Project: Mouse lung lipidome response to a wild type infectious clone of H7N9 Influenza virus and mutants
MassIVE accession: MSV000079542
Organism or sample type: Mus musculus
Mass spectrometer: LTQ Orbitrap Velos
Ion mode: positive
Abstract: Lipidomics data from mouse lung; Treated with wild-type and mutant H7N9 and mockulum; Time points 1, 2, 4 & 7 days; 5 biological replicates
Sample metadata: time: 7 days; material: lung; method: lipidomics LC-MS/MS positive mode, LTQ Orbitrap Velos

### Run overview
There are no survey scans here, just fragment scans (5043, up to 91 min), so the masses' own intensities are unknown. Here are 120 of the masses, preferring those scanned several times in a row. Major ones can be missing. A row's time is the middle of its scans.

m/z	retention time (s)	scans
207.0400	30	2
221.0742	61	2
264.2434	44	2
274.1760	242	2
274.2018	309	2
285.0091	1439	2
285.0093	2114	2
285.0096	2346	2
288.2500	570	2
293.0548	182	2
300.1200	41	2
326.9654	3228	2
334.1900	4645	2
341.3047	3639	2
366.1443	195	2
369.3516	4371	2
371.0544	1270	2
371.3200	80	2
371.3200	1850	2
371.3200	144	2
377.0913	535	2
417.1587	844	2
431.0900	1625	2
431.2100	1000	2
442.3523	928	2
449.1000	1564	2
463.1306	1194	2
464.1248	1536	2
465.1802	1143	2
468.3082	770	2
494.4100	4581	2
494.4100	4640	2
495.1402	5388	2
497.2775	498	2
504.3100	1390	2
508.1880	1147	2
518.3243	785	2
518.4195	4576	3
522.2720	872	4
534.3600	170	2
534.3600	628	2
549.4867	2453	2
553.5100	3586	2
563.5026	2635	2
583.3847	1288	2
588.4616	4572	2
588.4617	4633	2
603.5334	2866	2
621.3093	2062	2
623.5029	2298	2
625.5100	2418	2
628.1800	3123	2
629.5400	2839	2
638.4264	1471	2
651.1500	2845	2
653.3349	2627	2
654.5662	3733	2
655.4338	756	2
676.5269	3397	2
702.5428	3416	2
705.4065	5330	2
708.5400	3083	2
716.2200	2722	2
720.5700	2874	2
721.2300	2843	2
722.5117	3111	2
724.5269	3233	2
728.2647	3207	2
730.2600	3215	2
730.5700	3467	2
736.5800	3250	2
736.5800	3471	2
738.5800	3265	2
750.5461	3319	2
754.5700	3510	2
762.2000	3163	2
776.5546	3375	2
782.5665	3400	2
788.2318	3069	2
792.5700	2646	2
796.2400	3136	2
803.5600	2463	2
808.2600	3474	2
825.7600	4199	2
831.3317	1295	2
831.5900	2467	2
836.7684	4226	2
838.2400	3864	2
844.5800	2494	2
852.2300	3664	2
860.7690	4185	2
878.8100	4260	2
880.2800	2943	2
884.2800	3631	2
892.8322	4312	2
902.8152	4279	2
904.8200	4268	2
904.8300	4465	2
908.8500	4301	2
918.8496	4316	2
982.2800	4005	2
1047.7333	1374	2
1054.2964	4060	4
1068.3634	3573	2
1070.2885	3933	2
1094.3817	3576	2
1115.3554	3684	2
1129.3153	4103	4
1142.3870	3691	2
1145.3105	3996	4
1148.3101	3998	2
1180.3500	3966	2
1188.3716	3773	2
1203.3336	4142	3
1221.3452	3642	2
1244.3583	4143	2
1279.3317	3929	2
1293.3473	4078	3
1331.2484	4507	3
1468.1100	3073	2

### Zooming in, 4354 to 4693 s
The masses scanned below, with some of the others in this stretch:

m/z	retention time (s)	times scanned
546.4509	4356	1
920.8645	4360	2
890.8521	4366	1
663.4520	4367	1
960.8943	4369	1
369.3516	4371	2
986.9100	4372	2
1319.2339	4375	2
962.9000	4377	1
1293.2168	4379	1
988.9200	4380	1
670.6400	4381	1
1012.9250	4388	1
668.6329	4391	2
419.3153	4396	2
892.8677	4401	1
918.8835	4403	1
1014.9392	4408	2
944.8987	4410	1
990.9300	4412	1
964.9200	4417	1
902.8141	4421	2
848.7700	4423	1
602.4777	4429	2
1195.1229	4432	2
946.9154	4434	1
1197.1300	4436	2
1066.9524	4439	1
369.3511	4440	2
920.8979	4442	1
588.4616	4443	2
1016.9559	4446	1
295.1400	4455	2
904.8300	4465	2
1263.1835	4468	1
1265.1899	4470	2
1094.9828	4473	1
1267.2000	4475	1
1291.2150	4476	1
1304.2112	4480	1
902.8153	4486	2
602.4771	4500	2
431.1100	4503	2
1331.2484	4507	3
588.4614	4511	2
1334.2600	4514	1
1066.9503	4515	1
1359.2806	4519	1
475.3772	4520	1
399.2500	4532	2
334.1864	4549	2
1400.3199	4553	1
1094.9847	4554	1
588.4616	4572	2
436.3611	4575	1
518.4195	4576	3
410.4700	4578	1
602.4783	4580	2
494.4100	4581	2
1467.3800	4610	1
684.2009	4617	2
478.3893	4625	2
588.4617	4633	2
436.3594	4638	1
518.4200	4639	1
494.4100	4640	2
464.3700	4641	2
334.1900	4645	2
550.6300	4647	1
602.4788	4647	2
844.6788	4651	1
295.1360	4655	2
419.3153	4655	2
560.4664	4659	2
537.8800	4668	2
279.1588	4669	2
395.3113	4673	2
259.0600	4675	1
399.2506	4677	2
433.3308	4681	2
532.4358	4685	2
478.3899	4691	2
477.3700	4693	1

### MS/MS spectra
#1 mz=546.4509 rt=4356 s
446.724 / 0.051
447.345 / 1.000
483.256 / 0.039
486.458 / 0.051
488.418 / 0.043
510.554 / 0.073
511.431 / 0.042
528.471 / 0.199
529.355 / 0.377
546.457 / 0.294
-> Best ion formula, uncertain: C34H60NO4+. Estimated probability 0.54.

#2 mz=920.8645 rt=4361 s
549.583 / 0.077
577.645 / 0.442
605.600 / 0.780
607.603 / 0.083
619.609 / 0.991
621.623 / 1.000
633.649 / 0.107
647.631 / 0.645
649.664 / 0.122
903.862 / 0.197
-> Best ion formula, uncertain: C58H114NO6+.

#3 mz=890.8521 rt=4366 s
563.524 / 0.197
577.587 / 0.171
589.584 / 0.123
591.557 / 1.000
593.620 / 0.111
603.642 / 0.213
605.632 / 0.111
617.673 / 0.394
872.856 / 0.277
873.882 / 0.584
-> Best ion formula, uncertain: C57H112NO5+.

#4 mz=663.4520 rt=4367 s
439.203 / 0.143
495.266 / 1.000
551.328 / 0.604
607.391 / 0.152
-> Precursor loses C4H8 to 607.391. Likely Tris(2,4-di-tert-butylphenyl)phosphate, CC(C)(C)c1ccc(OP(=O)(Oc2ccc(C(C)(C)C)cc2C(C)(C)C)Oc2ccc(C(C)(C)C)cc2C(C)(C)C)c(C(C)(C)C)c1 (C42H63O4P, [M+H]+). Estimated probability 0.80. Likely class: Organic phosphoric acids and derivatives.
Structure candidates for C42H63O4P [M+H]+, most likely first:
Tris(2,4-di-tert-butylphenyl)phosphate, CC(C)(C)c1ccc(OP(=O)(Oc2ccc(C(C)(C)C)cc2C(C)(C)C)Oc2ccc(C(C)(C)C)cc2C(C)(C)C)c(C(C)(C)C)c1 (0.80)
tris(3,5-ditert-butylphenyl) phosphate, CC(C)(C)c1cc(OP(=O)(Oc2cc(C(C)(C)C)cc(C(C)(C)C)c2)Oc2cc(C(C)(C)C)cc(C(C)(C)C)c2)cc(C(C)(C)C)c1 (0.04)
something else (0.16)

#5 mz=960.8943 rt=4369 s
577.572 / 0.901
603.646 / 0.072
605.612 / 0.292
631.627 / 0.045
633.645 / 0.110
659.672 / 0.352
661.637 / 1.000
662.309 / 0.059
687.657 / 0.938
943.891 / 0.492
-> Best ion formula, uncertain: C61H118NO6+. Estimated probability 0.76. Likely class: Glycerolipids.

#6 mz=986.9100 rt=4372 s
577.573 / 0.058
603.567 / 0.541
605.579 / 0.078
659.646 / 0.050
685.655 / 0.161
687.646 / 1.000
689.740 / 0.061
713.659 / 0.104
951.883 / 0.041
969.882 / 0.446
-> Precursor loses NH3 to 969.882. Best ion formula, uncertain: C63H120NO6+. A better scan would help confirm this.

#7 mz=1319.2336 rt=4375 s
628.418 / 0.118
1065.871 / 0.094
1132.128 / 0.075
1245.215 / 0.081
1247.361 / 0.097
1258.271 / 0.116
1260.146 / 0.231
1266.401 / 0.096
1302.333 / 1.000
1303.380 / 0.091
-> Best ion formula, uncertain: C90H160NO4+. This ion alone may not settle the call. Some main peaks are unassigned, so the spectrum may be mixed.

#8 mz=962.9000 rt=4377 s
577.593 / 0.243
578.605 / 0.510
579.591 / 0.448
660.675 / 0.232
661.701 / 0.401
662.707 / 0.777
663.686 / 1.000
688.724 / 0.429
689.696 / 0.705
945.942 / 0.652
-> Best ion formula, uncertain: C61H118NO6+. What was isolated is the M+2 isotope of that ion.

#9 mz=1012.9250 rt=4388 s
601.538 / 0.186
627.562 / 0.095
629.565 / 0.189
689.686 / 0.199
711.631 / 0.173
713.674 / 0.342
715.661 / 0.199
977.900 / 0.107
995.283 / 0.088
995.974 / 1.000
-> Ion formula C65H122NO6+; adduct and structure open.

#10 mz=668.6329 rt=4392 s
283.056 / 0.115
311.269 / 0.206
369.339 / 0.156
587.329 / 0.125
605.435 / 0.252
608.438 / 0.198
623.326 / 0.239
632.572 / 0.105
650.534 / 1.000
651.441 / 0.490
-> Best ion formula, uncertain: C45H82NO2+. A better scan would help confirm this. Some main peaks are unassigned, so the spectrum may be mixed.

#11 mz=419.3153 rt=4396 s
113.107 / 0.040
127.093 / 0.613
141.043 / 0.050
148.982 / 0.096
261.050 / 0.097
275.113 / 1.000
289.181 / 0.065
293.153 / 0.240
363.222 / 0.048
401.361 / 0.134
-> Ion formula C26H43O4+; adduct and structure open. A better scan would help confirm this. Some main peaks are unassigned, so the spectrum may be mixed.

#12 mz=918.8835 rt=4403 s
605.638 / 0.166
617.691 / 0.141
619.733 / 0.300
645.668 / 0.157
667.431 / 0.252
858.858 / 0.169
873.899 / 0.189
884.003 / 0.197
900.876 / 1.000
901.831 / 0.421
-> Precursor loses H2O to 900.876. C59H116NO5+; most likely C59H115NO5 as [M+H]+. No structure assigned.

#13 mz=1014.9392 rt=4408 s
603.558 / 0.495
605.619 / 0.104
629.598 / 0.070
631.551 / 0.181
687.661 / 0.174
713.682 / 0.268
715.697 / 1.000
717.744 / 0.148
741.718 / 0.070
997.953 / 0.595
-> Ion formula C65H124NO6+; adduct and structure open. Estimated probability 0.92.

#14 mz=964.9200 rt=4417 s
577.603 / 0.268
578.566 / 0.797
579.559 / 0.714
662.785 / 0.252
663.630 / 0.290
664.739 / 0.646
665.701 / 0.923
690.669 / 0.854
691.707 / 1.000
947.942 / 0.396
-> Formula only (level 4): ion C61H122NO6+; adduct uncertain.

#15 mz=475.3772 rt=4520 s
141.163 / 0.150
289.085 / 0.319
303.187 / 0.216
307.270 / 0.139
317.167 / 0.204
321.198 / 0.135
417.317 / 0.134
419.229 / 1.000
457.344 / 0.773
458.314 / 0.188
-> Best ion formula, uncertain: C30H51O4+. A better scan would help confirm this. Some main peaks are unassigned, so the spectrum may be mixed.

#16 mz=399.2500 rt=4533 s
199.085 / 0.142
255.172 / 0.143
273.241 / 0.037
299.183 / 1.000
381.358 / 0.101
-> Ion formula C18H40O7P+; adduct and structure open. A better scan would help confirm this.

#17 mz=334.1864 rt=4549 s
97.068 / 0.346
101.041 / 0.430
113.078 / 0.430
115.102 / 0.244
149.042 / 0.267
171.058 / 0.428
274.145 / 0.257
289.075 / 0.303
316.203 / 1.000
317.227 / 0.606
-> Formula: undetermined. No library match.

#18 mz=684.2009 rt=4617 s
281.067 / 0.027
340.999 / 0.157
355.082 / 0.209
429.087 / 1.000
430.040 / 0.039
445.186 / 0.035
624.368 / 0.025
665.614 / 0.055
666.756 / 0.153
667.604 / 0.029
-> Likely siloxane background ion. A better scan would help confirm this. Estimated probability 0.93.

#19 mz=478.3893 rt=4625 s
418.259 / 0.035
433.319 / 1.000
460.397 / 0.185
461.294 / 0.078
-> Candidate ion formulas, none certain: C29H52NO4+ 0.42. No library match.

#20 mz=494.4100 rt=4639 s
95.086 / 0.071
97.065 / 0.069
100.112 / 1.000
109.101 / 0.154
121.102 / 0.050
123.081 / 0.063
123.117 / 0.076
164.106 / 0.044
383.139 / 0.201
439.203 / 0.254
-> Fragments with one fitting formula: 123.117 C9H15+, 123.081 C8H11O+, 109.101 C8H13+, 100.112 C6H14N+, 95.086 C7H11+. Candidate ion formulas, none certain: C32H52N3O+ 0.44. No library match.

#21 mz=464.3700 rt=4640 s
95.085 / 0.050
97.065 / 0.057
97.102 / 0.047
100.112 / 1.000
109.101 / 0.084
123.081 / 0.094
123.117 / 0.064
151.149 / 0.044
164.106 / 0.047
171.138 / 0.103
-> Fragments with one fitting formula: 123.117 C9H15+, 123.081 C8H11O+, 109.101 C8H13+, 100.112 C6H14N+, 97.065 C6H9O+. Formula: undetermined. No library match.

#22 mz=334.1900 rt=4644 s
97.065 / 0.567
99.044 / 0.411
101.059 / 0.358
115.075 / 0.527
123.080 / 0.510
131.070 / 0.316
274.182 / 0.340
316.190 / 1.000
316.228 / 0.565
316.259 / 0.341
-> Fragments with one fitting formula: 131.070 C6H11O3+, 99.044 C5H7O2+. Formula: undetermined. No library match.

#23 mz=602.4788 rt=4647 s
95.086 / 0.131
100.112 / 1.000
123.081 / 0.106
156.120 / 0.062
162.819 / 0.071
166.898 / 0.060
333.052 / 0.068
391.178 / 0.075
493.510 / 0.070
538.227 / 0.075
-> Best ion formula, uncertain: C37H64NO5+. Estimated probability 0.53.
Structure candidates for C37H63NO5 [M+H]+, most likely first:
COC1CC23COCC(C)(C1OCC(C)(N)C(C)C)C2CCC1C3=CCC2(C)C(C(=O)O)C(C)(C(C)C(C)C)CCC12C (0.08)
CCC(N)(CC)COC1C(OC)CC23COCC1(C)C2CCC1C3=CCC2(C)C(C(=O)O)C(C)(C(C)C(C)C)CCC12C (0.04)
something else (0.88)

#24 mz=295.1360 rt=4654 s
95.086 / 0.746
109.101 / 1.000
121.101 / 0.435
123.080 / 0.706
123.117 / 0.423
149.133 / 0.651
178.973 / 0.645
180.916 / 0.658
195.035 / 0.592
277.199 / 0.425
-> Likely siloxane background ion. A better scan would help confirm this. Estimated probability 0.93.

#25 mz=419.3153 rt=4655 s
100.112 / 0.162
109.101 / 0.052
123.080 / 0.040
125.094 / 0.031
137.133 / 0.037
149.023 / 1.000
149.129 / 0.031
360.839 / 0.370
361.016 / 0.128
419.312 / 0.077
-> C26H43O4+; most likely C26H42O4 as [M+H]+. No structure assigned. Estimated probability 0.73. Likely class: Benzene and substituted derivatives. A better scan would help confirm this.
Structure candidates for C26H42O4 [M+H]+, most likely first:
Diisononyl phthalate, CC(C)CCCCCCOC(=O)c1ccccc1C(=O)OCCCCCCC(C)C (0.07)
Octyl decyl phthalate, CCCCCCCCCCOC(=O)c1ccccc1C(=O)OCCCCCCCC (0.04)
something else (0.89)

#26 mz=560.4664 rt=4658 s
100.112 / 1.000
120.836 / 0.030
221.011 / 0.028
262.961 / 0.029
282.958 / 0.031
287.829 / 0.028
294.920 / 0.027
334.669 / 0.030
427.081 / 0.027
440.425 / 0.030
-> Best ion formula, uncertain: C35H62NO4+. Estimated probability 0.82.

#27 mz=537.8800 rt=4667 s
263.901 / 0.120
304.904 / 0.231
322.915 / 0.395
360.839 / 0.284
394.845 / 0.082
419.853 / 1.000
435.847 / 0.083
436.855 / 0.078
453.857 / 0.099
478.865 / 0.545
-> Likely inorganic or metal-containing ion. Estimated probability 0.80.

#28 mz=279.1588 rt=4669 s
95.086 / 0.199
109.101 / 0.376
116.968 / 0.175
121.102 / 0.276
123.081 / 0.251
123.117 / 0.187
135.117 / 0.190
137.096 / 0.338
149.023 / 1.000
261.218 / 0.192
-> C16H23O4+; most likely C16H22O4 as [M+H]+. No structure assigned. Estimated probability 0.92. Likely class: Benzene and substituted derivatives.
Structure candidates for C16H22O4 [M+H]+, most likely first:
Dibutyl phthalate, CCCCOC(=O)c1ccccc1C(=O)OCCCC (0.20)
Diisobutyl phthalate, CC(C)COC(=O)c1ccccc1C(=O)OCC(C)C (0.05)
something else (0.75)

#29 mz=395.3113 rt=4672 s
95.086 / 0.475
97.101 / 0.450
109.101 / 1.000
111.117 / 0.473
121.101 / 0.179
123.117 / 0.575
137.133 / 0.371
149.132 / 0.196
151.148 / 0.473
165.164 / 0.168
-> Fragments with one fitting formula: 151.148 C11H19+, 123.117 C9H15+, 111.117 C8H15+, 109.101 C8H13+, 95.086 C7H11+. Candidate ion formulas, none certain: C19H43N2O6+ 0.20. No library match.

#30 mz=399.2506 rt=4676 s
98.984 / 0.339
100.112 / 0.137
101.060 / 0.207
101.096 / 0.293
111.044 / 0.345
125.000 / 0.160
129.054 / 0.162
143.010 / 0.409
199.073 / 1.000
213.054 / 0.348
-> Likely Tri(butoxyethyl)phosphate, CCCCOCCOP(=O)(OCCOCCCC)OCCOCCCC or a close isomer (C18H39O7P, [M+H]+). Estimated probability 0.84. Likely class: Organic phosphoric acids and derivatives.
Structure candidates for C18H39O7P [M+H]+, most likely first:
Tri(butoxyethyl)phosphate, CCCCOCCOP(=O)(OCCOCCCC)OCCOCCCC (0.40)
something else (0.60)

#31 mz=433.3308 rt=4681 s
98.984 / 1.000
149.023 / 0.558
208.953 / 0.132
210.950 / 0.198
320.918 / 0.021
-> Best ion formula, uncertain: C27H45O4+. Some main peaks are unassigned, so the spectrum may be mixed.

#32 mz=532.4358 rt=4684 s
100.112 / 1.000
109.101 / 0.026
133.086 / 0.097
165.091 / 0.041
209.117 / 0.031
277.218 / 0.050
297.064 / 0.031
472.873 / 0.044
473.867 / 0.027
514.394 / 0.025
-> Fragments with one fitting formula: 100.112 C6H14N+. Candidate ion formulas, none certain: C33H58NO4+ 0.80. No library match.

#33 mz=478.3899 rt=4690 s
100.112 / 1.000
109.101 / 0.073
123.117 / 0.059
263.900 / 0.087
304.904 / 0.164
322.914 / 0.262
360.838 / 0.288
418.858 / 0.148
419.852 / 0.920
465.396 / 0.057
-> Fragments with one fitting formula: 123.117 C9H15+, 109.101 C8H13+, 100.112 C6H14N+. Formula: undetermined. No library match.

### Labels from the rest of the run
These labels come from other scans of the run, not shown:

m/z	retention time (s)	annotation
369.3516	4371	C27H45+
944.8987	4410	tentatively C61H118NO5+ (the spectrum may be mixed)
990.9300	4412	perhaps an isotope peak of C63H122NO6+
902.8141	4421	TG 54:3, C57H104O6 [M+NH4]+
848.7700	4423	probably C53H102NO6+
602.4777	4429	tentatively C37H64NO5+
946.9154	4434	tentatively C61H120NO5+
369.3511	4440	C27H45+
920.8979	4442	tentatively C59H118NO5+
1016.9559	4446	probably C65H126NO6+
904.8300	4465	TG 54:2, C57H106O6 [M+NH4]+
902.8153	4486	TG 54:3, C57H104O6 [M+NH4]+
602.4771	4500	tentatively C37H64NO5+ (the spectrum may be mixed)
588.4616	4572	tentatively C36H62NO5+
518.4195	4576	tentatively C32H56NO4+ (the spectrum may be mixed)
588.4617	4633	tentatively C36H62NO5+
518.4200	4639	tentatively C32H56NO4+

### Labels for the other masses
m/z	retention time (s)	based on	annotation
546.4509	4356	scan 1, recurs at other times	tentatively C34H60NO4+ (perhaps background, or a peak's tail)
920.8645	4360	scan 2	tentatively C58H114NO6+
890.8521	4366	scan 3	tentatively C57H112NO5+
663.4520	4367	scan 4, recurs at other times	likely Tris(2,4-di-tert-butylphenyl)phosphate, C42H63O4P [M+H]+, usually a lab contaminant (perhaps background, or a peak's tail)
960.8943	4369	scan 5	tentatively C61H118NO6+
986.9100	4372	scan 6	tentatively C63H120NO6+
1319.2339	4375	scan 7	tentatively C90H160NO4+ (the spectrum may be mixed)
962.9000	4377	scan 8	perhaps an isotope peak of C61H118NO6+
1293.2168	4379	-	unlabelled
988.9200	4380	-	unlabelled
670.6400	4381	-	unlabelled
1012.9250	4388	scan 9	probably C65H122NO6+
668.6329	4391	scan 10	tentatively C45H82NO2+ (the spectrum may be mixed)
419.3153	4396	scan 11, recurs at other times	probably C26H43O4+ (the spectrum may be mixed) (perhaps background, or a peak's tail)
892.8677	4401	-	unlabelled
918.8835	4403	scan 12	probably C59H115NO5 [M+H]+
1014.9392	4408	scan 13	C65H124NO6+
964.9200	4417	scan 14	C61H122NO6+
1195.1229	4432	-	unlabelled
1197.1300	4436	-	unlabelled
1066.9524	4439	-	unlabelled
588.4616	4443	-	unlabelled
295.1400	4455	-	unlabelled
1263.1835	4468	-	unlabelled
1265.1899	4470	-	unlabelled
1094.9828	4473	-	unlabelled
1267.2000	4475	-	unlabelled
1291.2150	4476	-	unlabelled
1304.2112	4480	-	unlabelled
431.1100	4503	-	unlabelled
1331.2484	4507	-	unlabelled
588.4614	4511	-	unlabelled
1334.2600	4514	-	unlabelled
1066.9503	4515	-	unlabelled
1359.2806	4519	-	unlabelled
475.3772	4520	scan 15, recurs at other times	tentatively C30H51O4+ (the spectrum may be mixed) (perhaps background, or a peak's tail)
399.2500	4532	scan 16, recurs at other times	probably C18H40O7P+ (perhaps background, or a peak's tail)
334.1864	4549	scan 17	unlabelled
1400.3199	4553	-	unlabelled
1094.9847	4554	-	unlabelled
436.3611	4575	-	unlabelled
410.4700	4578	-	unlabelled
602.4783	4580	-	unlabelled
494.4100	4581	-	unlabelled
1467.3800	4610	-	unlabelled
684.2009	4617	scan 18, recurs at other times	probably a siloxane background ion (perhaps background, or a peak's tail)
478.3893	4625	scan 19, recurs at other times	unlabelled (perhaps background, or a peak's tail)
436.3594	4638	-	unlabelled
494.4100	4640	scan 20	unlabelled
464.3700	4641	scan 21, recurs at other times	unlabelled (perhaps background, or a peak's tail)
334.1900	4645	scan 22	unlabelled
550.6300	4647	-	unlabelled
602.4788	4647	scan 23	tentatively C37H64NO5+
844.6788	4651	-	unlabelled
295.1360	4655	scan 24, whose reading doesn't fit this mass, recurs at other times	unlabelled (perhaps background, or a peak's tail)
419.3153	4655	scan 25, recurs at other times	probably C26H42O4 [M+H]+ (perhaps background, or a peak's tail)
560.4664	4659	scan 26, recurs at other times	tentatively C35H62NO4+ (perhaps background, or a peak's tail)
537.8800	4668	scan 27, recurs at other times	probably an inorganic or metal-containing ion (perhaps background, or a peak's tail)
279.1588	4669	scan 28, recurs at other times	probably C16H22O4 [M+H]+ (perhaps background, or a peak's tail)
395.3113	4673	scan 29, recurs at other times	unlabelled (perhaps background, or a peak's tail)
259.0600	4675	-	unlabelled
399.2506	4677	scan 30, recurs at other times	likely Tri(butoxyethyl)phosphate or an isomer, C18H39O7P [M+H]+, usually a lab contaminant (perhaps background, or a peak's tail)
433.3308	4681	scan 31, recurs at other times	tentatively C27H45O4+ (the spectrum may be mixed) (perhaps background, or a peak's tail)
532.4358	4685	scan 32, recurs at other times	unlabelled (perhaps background, or a peak's tail)
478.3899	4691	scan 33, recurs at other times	unlabelled (perhaps background, or a peak's tail)
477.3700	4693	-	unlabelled